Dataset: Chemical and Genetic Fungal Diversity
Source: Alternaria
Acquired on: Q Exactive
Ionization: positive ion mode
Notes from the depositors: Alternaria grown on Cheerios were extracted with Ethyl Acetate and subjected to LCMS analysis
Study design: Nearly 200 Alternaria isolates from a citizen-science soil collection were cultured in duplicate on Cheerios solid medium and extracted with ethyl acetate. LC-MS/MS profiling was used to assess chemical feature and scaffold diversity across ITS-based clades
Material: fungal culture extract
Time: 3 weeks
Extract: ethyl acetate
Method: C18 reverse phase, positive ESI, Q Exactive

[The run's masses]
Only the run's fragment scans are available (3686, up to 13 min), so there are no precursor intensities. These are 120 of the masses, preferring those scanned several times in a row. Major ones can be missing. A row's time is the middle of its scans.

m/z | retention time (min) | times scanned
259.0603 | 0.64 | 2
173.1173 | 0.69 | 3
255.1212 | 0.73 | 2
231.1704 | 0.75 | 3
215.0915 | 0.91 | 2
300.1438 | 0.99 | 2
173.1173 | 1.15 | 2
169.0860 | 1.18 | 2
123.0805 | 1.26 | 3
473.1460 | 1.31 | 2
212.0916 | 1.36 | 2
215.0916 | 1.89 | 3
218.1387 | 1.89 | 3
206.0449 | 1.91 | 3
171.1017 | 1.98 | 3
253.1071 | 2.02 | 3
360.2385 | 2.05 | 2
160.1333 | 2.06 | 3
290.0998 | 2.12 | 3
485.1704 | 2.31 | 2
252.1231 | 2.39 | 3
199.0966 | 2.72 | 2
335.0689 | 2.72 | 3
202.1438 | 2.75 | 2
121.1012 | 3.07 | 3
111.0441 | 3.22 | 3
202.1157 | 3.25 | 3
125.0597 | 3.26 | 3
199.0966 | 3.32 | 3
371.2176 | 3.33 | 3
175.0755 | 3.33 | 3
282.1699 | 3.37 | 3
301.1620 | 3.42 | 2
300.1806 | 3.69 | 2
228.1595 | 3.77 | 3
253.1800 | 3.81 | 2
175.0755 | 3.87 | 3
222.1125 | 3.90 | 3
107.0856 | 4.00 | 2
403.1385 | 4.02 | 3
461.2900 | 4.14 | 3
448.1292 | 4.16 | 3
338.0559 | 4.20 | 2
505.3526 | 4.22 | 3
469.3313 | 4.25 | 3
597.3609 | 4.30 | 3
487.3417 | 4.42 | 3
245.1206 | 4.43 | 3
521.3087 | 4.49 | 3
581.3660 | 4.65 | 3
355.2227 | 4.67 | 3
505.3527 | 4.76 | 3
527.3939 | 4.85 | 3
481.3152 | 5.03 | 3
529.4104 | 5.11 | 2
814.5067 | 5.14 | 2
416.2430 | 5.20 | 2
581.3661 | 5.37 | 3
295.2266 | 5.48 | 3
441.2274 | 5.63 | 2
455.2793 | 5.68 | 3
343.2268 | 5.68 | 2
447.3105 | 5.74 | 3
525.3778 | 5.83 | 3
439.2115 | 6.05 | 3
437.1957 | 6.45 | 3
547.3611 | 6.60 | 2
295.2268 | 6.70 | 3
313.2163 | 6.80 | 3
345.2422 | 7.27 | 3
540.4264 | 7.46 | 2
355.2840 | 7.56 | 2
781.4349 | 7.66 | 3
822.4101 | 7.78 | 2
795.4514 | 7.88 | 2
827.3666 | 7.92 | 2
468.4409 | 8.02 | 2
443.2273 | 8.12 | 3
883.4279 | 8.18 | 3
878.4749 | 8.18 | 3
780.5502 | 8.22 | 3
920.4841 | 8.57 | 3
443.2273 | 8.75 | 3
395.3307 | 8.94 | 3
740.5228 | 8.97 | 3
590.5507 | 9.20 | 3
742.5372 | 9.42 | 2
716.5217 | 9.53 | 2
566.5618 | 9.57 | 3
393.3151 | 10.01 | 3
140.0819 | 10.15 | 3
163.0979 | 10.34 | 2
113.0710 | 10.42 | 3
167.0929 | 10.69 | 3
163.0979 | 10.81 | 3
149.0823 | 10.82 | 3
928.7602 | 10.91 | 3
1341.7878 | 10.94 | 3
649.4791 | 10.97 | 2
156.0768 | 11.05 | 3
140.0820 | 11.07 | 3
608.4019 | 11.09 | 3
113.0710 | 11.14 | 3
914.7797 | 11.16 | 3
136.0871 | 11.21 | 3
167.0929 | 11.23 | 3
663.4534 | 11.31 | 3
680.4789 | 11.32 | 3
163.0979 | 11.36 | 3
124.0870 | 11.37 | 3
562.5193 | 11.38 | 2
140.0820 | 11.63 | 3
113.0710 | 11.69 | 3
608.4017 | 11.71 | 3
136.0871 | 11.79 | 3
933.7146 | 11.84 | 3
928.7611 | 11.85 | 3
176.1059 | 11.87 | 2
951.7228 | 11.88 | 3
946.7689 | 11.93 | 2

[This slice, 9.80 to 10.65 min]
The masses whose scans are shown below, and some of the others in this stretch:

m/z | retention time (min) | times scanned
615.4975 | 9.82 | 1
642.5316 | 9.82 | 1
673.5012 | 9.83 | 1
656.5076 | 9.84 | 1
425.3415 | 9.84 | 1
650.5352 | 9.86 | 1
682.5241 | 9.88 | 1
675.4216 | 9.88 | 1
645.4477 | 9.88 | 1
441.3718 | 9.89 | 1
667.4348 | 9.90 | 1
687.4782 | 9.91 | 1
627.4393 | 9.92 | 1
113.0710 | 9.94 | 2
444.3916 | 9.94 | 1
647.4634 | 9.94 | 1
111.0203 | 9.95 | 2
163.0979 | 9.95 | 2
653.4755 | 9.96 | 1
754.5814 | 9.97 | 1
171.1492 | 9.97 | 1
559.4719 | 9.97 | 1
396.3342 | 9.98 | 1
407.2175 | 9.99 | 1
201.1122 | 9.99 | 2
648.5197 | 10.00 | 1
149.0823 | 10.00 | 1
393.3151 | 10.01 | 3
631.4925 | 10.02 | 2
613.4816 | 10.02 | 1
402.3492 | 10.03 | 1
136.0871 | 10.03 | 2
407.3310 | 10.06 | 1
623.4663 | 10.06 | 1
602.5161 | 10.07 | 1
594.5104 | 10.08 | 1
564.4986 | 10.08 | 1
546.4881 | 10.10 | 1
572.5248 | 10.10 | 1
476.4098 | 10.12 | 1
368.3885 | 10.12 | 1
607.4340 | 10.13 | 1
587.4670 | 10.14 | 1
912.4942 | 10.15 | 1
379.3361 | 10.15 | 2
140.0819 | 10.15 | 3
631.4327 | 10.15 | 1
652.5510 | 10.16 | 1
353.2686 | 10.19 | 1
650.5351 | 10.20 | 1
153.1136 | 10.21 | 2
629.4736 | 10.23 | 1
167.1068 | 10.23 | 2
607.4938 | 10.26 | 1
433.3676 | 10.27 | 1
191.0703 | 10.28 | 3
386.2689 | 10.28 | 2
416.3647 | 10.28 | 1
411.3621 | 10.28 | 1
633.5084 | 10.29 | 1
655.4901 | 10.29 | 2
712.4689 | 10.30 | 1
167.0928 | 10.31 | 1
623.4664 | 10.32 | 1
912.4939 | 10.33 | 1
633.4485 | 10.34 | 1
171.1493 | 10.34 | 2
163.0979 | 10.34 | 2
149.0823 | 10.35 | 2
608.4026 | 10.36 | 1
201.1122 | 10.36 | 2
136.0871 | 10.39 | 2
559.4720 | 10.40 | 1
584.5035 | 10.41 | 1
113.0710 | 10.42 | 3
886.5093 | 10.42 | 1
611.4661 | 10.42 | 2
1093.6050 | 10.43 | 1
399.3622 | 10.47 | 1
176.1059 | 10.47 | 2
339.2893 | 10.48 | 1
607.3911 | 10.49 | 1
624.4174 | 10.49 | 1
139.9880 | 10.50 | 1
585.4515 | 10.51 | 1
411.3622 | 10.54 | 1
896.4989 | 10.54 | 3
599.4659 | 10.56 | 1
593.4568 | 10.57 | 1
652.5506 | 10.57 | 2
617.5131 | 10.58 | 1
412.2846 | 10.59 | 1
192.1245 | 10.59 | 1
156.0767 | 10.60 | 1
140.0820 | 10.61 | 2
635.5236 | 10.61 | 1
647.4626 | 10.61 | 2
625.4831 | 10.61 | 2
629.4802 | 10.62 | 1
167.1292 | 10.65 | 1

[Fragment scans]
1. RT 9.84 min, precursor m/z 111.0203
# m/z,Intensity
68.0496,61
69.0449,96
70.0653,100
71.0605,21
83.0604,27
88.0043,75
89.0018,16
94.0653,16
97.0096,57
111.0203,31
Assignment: Unassigned.

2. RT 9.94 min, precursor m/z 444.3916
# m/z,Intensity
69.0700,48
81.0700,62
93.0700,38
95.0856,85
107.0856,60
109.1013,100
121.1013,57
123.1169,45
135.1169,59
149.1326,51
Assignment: By mass alone: 149.1326 C11H17+, 135.1169 C10H15+, 123.1169 C9H15+, 109.1013 C8H13+, 107.0856 C8H11+, 95.0856 C7H11+, 93.0700 C7H9+, 81.0700 C6H9+, 69.0700 C5H9+.

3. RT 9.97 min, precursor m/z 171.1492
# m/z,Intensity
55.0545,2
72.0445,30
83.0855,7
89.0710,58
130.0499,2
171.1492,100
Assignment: C9H19N2O+; most likely C9H18N2O as [M+H]+. No structure assigned.
Annotated peaks:
- 171.1492: C9H19N2O+ precursor
- 89.0710: C3H9N2O+ (C6H10 lost)
- 83.0855: C6H11+ (C3H8N2O lost)
- 72.0445: C3H6NO+ (C6H13N lost)
Chance of each structure for C9H18N2O [M+H]+:
- 3-Cyclohexyl-1,1-dimethylurea, CN(C)C(=O)NC1CCCCC1 28%
- not listed 72%

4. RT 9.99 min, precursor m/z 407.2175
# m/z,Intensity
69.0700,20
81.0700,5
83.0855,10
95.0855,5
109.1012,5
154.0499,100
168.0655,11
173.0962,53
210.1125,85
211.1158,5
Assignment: Tentative formulas, best first: C21H31N2O6+, score 0.60. Assuming C21H31N2O6+: fragments: 210.1125 C11H16NO3+, 173.0962 C12H13O+, 168.0655 C8H10NO3+, 154.0499 C7H8NO3+, 109.1012 C8H13+, 95.0855 C7H11+, 83.0855 C6H11+, 81.0700 C6H9+, 69.0700 C5H9+.

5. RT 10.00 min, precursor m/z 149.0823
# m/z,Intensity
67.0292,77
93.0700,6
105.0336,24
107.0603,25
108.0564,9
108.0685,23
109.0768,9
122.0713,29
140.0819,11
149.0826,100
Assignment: C7H9N4+; most likely C7H8N4 as [M+H]+. No structure assigned.
Annotated peaks:
- 149.0826: C7H9N4+ precursor
- 122.0713: C6H8N3+ (HCN lost)
- 109.0768: C6H9N2+ (CN2 lost)
- 108.0685: C6H8N2+•
- 108.0564: C5H6N3+ (C2H3N lost)
- 107.0603: C6H7N2+ (CH2N2 lost)
- 67.0292: C3H3N2+ (C4H6N2 lost)
Chance of each structure for C7H8N4 [M+H]+:
- (4,6-Dimethylpyrimidin-2-yl)cyanamide, Cc1cc(C)nc(NC#N)n1 17%
- (2,6-dimethylpyrimidin-4-yl)cyanamide, Cc1cc(NC#N)nc(C)n1 10%
- 5,7-dimethyl-[1,2,4]triazolo[1,5-a]pyrimidine, Cc1cc(C)n2ncnc2n1 6%
- not listed 67%

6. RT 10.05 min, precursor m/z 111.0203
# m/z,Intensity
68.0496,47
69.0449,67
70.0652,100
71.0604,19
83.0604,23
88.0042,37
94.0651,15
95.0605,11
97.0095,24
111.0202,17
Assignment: Not annotated.

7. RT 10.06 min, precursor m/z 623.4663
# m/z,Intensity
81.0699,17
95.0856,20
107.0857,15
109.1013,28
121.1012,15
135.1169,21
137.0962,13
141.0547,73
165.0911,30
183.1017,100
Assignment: Ion formula probably C40H63O5+. This ion alone may not settle the call.
Annotated peaks:
- 183.1017: C10H15O3+
- 165.0911: C10H13O2+
- 141.0547: C7H9O3+
- 137.0962: C9H13O+
- 135.1169: C10H15+
- 109.1013: C8H13+
- 107.0857: C8H11+
- 95.0856: C7H11+
- 81.0699: C6H9+

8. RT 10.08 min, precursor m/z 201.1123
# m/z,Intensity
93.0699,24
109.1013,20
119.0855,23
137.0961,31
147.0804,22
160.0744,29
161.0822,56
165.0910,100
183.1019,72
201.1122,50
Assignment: C10H17O4+; most likely C10H16O4 as [M+H]+. No structure assigned.
Annotated peaks:
- 201.1122: C10H17O4+ precursor
- 183.1019: C10H15O3+ (H2O lost)
- 165.0910: C10H13O2+ (2 H2O lost)
- 147.0804: C10H11O+ (3 H2O lost)
- 137.0961: C9H13O+ (CH2O2 + H2O lost)
- 119.0855: C9H11+
- 109.1013: C8H13+ (C2H4O4 lost)
- 93.0699: C7H9+

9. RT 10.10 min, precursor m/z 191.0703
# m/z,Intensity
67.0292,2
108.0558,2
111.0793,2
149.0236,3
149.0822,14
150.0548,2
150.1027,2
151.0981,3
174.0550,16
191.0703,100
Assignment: Ion formula probably C11H11O3+. This spectrum alone may not be enough to confirm it.

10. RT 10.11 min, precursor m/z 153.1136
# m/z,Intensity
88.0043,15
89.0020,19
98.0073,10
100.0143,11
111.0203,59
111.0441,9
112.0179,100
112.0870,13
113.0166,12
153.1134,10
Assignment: The ion is C7H13N4+. A better scan would help confirm this. Much of the strong signal is not assigned to this ion.

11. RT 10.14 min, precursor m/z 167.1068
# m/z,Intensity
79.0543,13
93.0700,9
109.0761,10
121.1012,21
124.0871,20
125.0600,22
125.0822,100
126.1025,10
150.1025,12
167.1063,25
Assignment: C10H15O2+; most likely C10H14O2 as [M+H]+. No structure assigned.

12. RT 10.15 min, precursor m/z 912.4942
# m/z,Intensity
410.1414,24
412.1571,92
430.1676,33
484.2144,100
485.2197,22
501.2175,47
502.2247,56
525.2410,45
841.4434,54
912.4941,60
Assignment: Ion formula probably C46H74NO17+. This ion alone may not settle the call.
Annotated peaks:
- 912.4941: C46H74NO17+ precursor
- 841.4434: C42H67NO16+•
- 525.2410: C22H39NO13+•
- 501.2175: C20H37O14+
- 410.1414: C16H26O12+•

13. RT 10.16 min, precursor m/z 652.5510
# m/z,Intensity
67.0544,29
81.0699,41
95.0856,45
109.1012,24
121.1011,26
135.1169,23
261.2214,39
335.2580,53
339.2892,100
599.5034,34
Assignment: Ion formula probably C39H74NO6+.
Annotated peaks:
- 599.5034: C39H67O4+ (2 H2O + NH3 lost)
- 339.2892: C21H39O3+
- 335.2580: C21H35O3+
- 261.2214: C18H29O+
- 135.1169: C10H15+
- 109.1012: C8H13+
- 95.0856: C7H11+
- 81.0699: C6H9+
- 67.0544: C5H7+

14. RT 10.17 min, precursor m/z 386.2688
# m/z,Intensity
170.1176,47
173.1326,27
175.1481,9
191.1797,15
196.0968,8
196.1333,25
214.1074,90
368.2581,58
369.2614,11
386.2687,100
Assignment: C24H36NO3+; most likely C24H35NO3 as [M+H]+. No structure assigned.
Annotated peaks:
- 386.2687: C24H36NO3+ precursor
- 368.2581: C24H34NO2+ (H2O lost)
- 196.1333: C11H18NO2+
- 196.0968: C10H14NO3+
- 191.1797: C14H23+
- 175.1481: C13H19+
- 173.1326: C13H17+
- 170.1176: C9H16NO2+

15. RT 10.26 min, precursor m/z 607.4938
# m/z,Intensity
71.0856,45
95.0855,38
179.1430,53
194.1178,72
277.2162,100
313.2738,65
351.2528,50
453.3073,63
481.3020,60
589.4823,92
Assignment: Ion formula probably C37H67O6+.
Annotated peaks:
- 589.4823: C37H65O5+ (H2O lost)
- 351.2528: C21H35O4+
- 313.2738: C19H37O3+
- 277.2162: C18H29O2+
- 179.1430: C12H19O+
- 95.0855: C7H11+
- 71.0856: C5H11+

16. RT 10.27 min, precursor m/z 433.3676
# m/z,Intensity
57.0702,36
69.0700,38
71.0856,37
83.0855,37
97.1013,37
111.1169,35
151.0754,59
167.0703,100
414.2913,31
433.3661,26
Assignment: C28H49O3+; most likely C28H48O3 as [M+H]+. No structure assigned. A better scan would help confirm this.
Annotated peaks:
- 433.3661: C28H49O3+ precursor
- 167.0703: C9H11O3+
- 151.0754: C9H11O2+
- 111.1169: C8H15+
- 97.1013: C7H13+
- 83.0855: C6H11+
- 71.0856: C5H11+
- 69.0700: C5H9+
- 57.0702: C4H9+

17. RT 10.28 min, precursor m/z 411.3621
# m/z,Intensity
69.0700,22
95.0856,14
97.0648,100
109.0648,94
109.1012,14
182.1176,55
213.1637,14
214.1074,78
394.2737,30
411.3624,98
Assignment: Ion formula probably C29H47O+. This ion alone may not settle the call.
Annotated peaks:
- 411.3624: C29H47O+ precursor
- 213.1637: C16H21+
- 109.1012: C8H13+
- 109.0648: C7H9O+
- 97.0648: C6H9O+
- 95.0856: C7H11+
- 69.0700: C5H9+

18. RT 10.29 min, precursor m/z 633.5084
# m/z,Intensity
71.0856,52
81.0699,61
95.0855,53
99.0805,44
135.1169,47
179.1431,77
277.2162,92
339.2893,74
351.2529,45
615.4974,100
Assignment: Ion formula probably C39H69O6+.
Annotated peaks:
- 615.4974: C39H67O5+ (H2O lost)
- 351.2529: C21H35O4+
- 339.2893: C21H39O3+
- 277.2162: C18H29O2+
- 179.1431: C12H19O+
- 135.1169: C10H15+
- 99.0805: C6H11O+
- 95.0855: C7H11+
- 81.0699: C6H9+
- 71.0856: C5H11+

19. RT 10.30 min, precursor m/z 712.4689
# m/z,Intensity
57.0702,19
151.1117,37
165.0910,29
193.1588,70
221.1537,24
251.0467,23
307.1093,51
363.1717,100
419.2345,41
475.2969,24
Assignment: By mass alone: 165.0910 C10H13O2+, 151.1117 C10H15O+, 57.0702 C4H9+. Tentative formulas, best first: C42H67NO6P+, score 0.11.

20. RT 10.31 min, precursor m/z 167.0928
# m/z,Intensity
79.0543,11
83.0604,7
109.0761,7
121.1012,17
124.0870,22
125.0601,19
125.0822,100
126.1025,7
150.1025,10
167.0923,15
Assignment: C7H11N4O+; most likely C7H10N4O as [M+H]+. No structure assigned.
Annotated peaks:
- 167.0923: C7H11N4O+ precursor
- 125.0822: C5H9N4+ (C2H2O lost)
- 124.0870: C6H10N3+ (HNCO lost)
- 109.0761: C6H9N2+ (CH2N2O lost)
- 83.0604: C4H7N2+ (C3H4N2O lost)

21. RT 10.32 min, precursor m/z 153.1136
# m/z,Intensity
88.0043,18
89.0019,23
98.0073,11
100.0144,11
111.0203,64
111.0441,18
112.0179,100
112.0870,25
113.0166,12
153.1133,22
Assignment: The ion is C7H13N4+. Much of the strong signal is not assigned to this ion.

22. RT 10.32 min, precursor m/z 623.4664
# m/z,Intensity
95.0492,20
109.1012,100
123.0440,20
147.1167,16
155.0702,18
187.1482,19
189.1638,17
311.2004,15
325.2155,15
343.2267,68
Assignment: Tentative formulas, best first: C40H63O5+, score 0.80. If right, neutral C40H62O5, [M+H]+. Assuming C40H63O5+: assigned ions: 343.2267 C22H31O3+, 325.2155 C22H29O2+, 311.2004 C21H27O2+, 189.1638 C14H21+, 187.1482 C14H19+, 155.0702 C8H11O3+, 147.1167 C11H15+, 123.0440 C7H7O2+, 109.1012 C8H13+, 95.0492 C6H7O+.

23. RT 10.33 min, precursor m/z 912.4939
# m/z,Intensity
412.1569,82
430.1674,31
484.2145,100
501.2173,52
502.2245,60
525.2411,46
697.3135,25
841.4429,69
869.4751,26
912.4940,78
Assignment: No confident match or formula.

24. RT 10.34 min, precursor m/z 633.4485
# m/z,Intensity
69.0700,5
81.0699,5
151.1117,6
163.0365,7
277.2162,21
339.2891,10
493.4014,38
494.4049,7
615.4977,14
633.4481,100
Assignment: C39H62NaO5+; most likely C39H62O5 as [M+Na]+. No structure assigned. A better scan would help confirm this.
Annotated peaks:
- 633.4481: C39H62NaO5+ precursor
- 493.4014: C32H54NaO2+
- 339.2891: C21H39O3+
- 277.2162: C18H29O2+
- 163.0365: C7H8NaO3+
- 151.1117: C10H15O+
- 81.0699: C6H9+
- 69.0700: C5H9+

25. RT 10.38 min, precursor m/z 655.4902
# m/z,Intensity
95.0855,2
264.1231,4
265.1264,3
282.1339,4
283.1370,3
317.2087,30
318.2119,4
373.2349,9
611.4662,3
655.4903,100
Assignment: Ion formula probably C39H68NaO6+.
Annotated peaks:
- 655.4903: C39H68NaO6+ precursor
- 373.2349: C21H34NaO4+
- 317.2087: C18H30NaO3+
- 95.0855: C7H11+

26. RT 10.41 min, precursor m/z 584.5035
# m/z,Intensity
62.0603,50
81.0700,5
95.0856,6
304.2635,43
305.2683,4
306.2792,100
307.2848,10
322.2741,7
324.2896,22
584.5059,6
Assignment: C38H66NO3+; most likely C38H65NO3 as [M+H]+. No structure assigned.
Annotated peaks:
- 584.5059: C38H66NO3+ precursor
- 324.2896: C20H38NO2+
- 322.2741: C20H36NO2+
- 306.2792: C20H36NO+
- 304.2635: C20H34NO+
- 95.0856: C7H11+
- 81.0700: C6H9+
- 62.0603: C2H8NO+
Chance of each structure for C38H65NO3 [M+H]+:
- CCC=CCC=CCC=CCCCCCCCC(=O)OCCNC(=O)CCCCCCCC=CCC=CCCCCC (in silico) 10%
- CCC=CCC=CCC=CCCCCCCCC(=O)N(CCO)C(=O)CCCCCCCC=CCC=CCCCCC (in silico) 5%
- not listed 85%

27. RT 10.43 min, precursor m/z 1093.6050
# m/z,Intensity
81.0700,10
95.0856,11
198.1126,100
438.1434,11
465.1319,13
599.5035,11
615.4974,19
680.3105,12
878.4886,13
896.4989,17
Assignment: By mass alone: 95.0856 C7H11+, 81.0700 C6H9+.

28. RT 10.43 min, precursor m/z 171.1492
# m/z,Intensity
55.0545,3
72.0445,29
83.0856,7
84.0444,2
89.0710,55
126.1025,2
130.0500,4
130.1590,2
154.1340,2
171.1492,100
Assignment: C9H19N2O+; most likely C9H18N2O as [M+H]+. No structure assigned.
Annotated peaks:
- 171.1492: C9H19N2O+ precursor
- 89.0710: C3H9N2O+ (C6H10 lost)
- 83.0856: C6H11+ (C3H8N2O lost)
- 72.0445: C3H6NO+ (C6H13N lost)
- 55.0545: C4H7+
Chance of each structure for C9H18N2O [M+H]+:
- 3-Cyclohexyl-1,1-dimethylurea, CN(C)C(=O)NC1CCCCC1 28%
- not listed 72%

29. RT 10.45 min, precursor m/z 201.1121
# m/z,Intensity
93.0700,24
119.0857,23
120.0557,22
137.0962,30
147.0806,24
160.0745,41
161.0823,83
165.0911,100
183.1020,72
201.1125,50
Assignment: C10H17O4+; most likely C10H16O4 as [M+H]+. No structure assigned.
Annotated peaks:
- 201.1125: C10H17O4+ precursor
- 183.1020: C10H15O3+ (H2O lost)
- 165.0911: C10H13O2+ (2 H2O lost)
- 147.0806: C10H11O+ (3 H2O lost)
- 137.0962: C9H13O+ (CH2O2 + H2O lost)
- 119.0857: C9H11+
- 93.0700: C7H9+

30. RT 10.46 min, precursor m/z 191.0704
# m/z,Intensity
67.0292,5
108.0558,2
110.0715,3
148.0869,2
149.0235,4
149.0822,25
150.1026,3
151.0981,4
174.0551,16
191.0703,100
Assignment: The ion is C11H11O3+. This ion alone may not settle the call.

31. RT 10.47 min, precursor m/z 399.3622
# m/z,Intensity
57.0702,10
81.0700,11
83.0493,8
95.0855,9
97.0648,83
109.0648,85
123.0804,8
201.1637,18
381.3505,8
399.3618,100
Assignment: [M+H]+ of C28H46O; best candidate, uncertain: campest-4-en-3-one, CC(C)C(C)CCC(C)C1CCC2C3CCC4=CC(=O)CCC4(C)C3CCC12C. Class: Steroids and steroid derivatives.
Annotated peaks:
- 399.3618: C28H47O+ precursor
- 201.1637: C15H21+
- 123.0804: C8H11O+
- 109.0648: C7H9O+
- 97.0648: C6H9O+
- 95.0855: C7H11+
- 83.0493: C5H7O+
- 81.0700: C6H9+
- 57.0702: C4H9+
Chance of each structure for C28H46O [M+H]+:
- campest-4-en-3-one, CC(C)C(C)CCC(C)C1CCC2C3CCC4=CC(=O)CCC4(C)C3CCC12C 68%
- CCC(C)CCCC(C)C1CCC2C3CCC4=CC(=O)CCC4(C)C3CCC12C 3%
- not listed 29%

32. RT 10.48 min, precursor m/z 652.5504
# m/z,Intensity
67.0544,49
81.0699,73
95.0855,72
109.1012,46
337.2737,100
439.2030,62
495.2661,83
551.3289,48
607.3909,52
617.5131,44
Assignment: Ion formula probably C39H74NO6+.
Annotated peaks:
- 617.5131: C39H69O5+ (H2O + NH3 lost)
- 337.2737: C21H37O3+
- 109.1012: C8H13+
- 95.0855: C7H11+
- 81.0699: C6H9+
- 67.0544: C5H7+

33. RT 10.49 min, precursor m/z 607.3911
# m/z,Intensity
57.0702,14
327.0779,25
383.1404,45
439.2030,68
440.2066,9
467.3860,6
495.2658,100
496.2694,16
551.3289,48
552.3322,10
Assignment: C38H56O4P+; most likely C38H55O4P as [M+H]+. No structure assigned.
Annotated peaks:
- 551.3289: C34H48O4P+ (C4H8 lost)
- 495.2658: C30H40O4P+
- 439.2030: C26H32O4P+
- 383.1404: C22H24O4P+
- 327.0779: C18H16O4P+
- 57.0702: C4H9+
Chance of each structure for C38H55O4P [M+H]+:
- CC(C)(C)c1ccc(OP(=O)(Oc2ccc(C(C)(C)C)cc2C(C)(C)C)Oc2ccc(C(C)(C)C)cc2C(C)(C)C)cc1 (in silico) 20%
- not listed 80%

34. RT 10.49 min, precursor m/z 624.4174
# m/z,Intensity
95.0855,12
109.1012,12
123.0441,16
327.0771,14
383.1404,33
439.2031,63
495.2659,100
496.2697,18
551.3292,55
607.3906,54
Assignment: Comes out with scan 33, and the two masses fit one molecule, C38H55O4P, as [M+H]+ there and [M+NH4]+ here. The ion is then C38H59NO4P+.
Annotated peaks:
- 607.3906: C38H56O4P+ (NH3 lost)
- 551.3292: C34H48O4P+ (C4H11N lost)
- 495.2659: C30H40O4P+
- 439.2031: C26H32O4P+
- 383.1404: C22H24O4P+
- 109.1012: C8H13+
- 95.0855: C7H11+
Chance of each structure for C38H55O4P [M+NH4]+:
- CC(C)(C)c1ccc(OP(=O)(Oc2ccc(C(C)(C)C)cc2C(C)(C)C)Oc2ccc(C(C)(C)C)cc2C(C)(C)C)cc1 (in silico) 17%
- not listed 83%

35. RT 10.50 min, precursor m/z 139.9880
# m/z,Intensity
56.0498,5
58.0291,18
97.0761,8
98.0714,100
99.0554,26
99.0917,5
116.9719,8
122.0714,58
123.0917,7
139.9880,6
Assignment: No confident match or formula.

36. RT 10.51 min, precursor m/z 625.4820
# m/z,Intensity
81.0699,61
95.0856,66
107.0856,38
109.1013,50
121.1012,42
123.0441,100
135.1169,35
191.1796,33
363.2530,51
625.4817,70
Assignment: The ion is C40H65O5+. A better scan would help confirm this.
Annotated peaks:
- 625.4817: C40H65O5+ precursor
- 363.2530: C22H35O4+
- 191.1796: C14H23+
- 135.1169: C10H15+
- 123.0441: C7H7O2+
- 109.1013: C8H13+
- 107.0856: C8H11+
- 95.0856: C7H11+
- 81.0699: C6H9+

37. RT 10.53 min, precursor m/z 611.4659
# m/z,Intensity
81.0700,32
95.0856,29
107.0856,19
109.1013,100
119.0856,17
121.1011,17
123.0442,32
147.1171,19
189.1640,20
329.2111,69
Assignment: Ion formula probably C39H63O5+. This ion alone may not settle the call.
Annotated peaks:
- 329.2111: C21H29O3+
- 189.1640: C14H21+
- 147.1171: C11H15+
- 123.0442: C7H7O2+
- 119.0856: C9H11+
- 109.1013: C8H13+
- 107.0856: C8H11+
- 95.0856: C7H11+
- 81.0700: C6H9+

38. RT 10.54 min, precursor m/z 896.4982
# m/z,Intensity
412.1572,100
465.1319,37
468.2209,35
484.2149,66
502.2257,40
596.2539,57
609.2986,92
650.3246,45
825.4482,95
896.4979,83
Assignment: No confident match or formula.

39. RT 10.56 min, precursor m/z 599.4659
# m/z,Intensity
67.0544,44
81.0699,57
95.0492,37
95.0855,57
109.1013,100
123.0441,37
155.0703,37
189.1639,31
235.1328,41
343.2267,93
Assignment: Ion formula probably C38H63O5+.
Annotated peaks:
- 343.2267: C22H31O3+
- 235.1328: C14H19O3+
- 189.1639: C14H21+
- 155.0703: C8H11O3+
- 123.0441: C7H7O2+
- 109.1013: C8H13+
- 95.0855: C7H11+
- 95.0492: C6H7O+
- 81.0699: C6H9+
- 67.0544: C5H7+

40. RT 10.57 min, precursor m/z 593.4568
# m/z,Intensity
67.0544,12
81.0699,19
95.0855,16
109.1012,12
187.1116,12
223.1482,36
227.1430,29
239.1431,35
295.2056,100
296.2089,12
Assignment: Tentative formulas, best first: C39H61O4+, score 0.88. Assuming C39H61O4+: assigned ions: 295.2056 C21H27O+, 239.1431 C17H19O+, 227.1430 C16H19O+, 223.1482 C17H19+, 187.1116 C13H15O+, 109.1012 C8H13+, 95.0855 C7H11+, 81.0699 C6H9+, 67.0544 C5H7+.

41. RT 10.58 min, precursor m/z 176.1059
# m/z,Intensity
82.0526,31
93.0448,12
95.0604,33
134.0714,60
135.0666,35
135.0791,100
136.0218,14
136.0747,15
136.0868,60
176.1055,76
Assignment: By mass alone: 136.0868 C7H10N3+, 135.0666 C6H7N4+, 134.0714 C7H8N3+.

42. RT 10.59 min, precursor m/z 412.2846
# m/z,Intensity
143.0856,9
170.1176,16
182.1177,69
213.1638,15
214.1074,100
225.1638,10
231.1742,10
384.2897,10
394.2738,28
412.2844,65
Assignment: The ion is C26H38NO3+. Class: Prenol lipids.
Annotated peaks:
- 412.2844: C26H38NO3+ precursor
- 394.2738: C26H36NO2+ (H2O lost)
- 384.2897: C25H38NO2+ (CO lost)
- 231.1742: C16H23O+
- 225.1638: C17H21+
- 213.1638: C16H21+
- 182.1177: C10H16NO2+
- 170.1176: C9H16NO2+
- 143.0856: C11H11+

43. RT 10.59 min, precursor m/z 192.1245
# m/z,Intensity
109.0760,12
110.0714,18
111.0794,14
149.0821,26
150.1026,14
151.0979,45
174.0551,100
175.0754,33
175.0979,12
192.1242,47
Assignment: Ion formula probably C9H14N5+.
Annotated peaks:
- 192.1242: C9H14N5+ precursor
- 175.0979: C9H11N4+ (NH3 lost)
- 151.0979: C7H11N4+ (C2H3N lost)
- 150.1026: C8H12N3+ (CH2N2 lost)
- 149.0821: C7H9N4+ (C2H5N lost)
- 110.0714: C5H8N3+ (C4H6N2 lost)
- 109.0760: C6H9N2+ (C3H5N3 lost)

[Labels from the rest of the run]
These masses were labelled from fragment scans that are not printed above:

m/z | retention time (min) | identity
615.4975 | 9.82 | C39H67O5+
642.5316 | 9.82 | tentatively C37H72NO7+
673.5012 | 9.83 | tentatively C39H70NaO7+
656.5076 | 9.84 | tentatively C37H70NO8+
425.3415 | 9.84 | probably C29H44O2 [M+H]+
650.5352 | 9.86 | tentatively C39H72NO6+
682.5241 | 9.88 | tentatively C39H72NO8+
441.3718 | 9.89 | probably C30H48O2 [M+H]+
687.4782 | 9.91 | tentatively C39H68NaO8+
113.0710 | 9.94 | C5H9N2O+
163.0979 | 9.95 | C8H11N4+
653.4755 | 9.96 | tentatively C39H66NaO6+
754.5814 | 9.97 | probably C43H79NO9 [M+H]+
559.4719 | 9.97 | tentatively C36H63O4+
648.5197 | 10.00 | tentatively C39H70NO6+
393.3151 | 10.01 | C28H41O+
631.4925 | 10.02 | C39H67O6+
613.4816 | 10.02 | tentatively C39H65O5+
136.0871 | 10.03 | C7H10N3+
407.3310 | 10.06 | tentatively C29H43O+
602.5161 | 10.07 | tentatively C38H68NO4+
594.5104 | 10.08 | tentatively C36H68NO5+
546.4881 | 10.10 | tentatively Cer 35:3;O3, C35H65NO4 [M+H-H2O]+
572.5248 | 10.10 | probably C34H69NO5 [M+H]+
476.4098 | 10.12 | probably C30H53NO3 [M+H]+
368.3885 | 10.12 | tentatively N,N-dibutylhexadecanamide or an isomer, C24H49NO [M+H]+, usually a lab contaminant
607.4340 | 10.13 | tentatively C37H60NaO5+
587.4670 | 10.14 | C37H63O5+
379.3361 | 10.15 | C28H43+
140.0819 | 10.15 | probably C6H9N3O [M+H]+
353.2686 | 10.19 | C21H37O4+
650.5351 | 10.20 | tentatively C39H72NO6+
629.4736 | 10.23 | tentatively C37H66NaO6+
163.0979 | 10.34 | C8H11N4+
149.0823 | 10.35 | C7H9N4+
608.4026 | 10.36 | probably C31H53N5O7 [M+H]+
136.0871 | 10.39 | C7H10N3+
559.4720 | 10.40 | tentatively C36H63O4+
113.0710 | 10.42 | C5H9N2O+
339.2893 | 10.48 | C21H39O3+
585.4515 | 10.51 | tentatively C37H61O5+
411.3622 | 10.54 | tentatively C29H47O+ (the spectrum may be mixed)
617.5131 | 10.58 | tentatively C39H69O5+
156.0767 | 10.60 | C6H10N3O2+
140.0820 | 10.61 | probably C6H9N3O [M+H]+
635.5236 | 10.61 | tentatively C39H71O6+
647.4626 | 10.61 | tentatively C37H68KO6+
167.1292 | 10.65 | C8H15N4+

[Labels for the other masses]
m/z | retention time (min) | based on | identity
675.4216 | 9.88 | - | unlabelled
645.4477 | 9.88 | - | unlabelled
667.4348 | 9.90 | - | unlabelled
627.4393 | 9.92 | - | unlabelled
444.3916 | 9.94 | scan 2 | unlabelled
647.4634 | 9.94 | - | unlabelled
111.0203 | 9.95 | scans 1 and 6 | unlabelled
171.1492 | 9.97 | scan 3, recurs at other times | probably C9H18N2O [M+H]+ (perhaps background, or a peak's tail)
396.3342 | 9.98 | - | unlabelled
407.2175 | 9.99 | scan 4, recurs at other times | unlabelled (perhaps background, or a peak's tail)
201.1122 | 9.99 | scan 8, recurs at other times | probably C10H16O4 [M+H]+ (perhaps background, or a peak's tail)
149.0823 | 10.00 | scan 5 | probably C7H8N4 [M+H]+
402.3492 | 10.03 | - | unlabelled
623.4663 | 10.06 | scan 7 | tentatively C40H63O5+
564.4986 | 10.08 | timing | probably [M+H]+ of the molecule that gives 546.4881 (tentatively Cer 35:3;O3)
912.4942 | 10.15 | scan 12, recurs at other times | tentatively C46H74NO17+ (perhaps background, or a peak's tail)
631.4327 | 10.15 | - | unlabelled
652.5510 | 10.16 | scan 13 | tentatively C39H74NO6+
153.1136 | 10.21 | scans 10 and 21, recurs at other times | probably C7H13N4+ (the spectrum may be mixed) (perhaps background, or a peak's tail)
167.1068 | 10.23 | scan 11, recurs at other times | probably C10H14O2 [M+H]+ (perhaps background, or a peak's tail)
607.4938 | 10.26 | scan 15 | tentatively C37H67O6+
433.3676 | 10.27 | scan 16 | probably C28H48O3 [M+H]+
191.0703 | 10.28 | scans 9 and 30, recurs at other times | tentatively C11H11O3+ (perhaps background, or a peak's tail)
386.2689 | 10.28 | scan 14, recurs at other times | probably C24H35NO3 [M+H]+ (perhaps background, or a peak's tail)
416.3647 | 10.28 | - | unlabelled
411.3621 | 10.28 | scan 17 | tentatively C29H47O+
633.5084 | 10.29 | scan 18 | tentatively C39H69O6+
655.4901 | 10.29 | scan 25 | tentatively C39H68NaO6+
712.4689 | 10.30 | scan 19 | unlabelled
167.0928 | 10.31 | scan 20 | probably C7H10N4O [M+H]+
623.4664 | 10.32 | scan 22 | unlabelled
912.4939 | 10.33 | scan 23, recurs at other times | unlabelled (perhaps background, or a peak's tail)
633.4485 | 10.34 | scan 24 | probably C39H62O5 [M+Na]+
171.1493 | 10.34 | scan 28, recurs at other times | probably C9H18N2O [M+H]+ (perhaps background, or a peak's tail)
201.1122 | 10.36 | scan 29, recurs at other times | probably C10H16O4 [M+H]+ (perhaps background, or a peak's tail)
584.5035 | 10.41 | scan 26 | probably C38H65NO3 [M+H]+
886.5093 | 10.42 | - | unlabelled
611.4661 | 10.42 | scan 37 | tentatively C39H63O5+
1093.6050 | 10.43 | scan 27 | unlabelled
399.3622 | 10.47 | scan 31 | tentatively campest-4-en-3-one, C28H46O [M+H]+
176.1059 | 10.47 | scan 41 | unlabelled
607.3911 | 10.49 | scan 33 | probably C38H55O4P [M+H]+
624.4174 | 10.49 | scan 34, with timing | probably [M+NH4]+ of the molecule that gives 607.3911 (C38H55O4P)
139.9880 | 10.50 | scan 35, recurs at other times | unlabelled (perhaps background, or a peak's tail)
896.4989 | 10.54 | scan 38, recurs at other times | unlabelled (perhaps background, or a peak's tail)
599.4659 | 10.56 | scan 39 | tentatively C38H63O5+
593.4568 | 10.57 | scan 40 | unlabelled
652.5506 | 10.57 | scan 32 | tentatively C39H74NO6+
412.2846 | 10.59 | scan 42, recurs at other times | C26H38NO3+ (perhaps background, or a peak's tail)
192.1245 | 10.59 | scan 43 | tentatively C9H14N5+
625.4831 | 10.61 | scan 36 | probably C40H65O5+
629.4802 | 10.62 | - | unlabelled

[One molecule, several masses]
- At 10.10 min, 2 masses probably come from one molecule, tentatively Cer 35:3;O3 (C35H65NO4): 546.4881 [M+H-H2O]+ and 564.4986 [M+H]+.
- At 10.49 min, 2 masses probably come from one molecule, C38H55O4P: 607.3911 [M+H]+ and 624.4174 [M+NH4]+.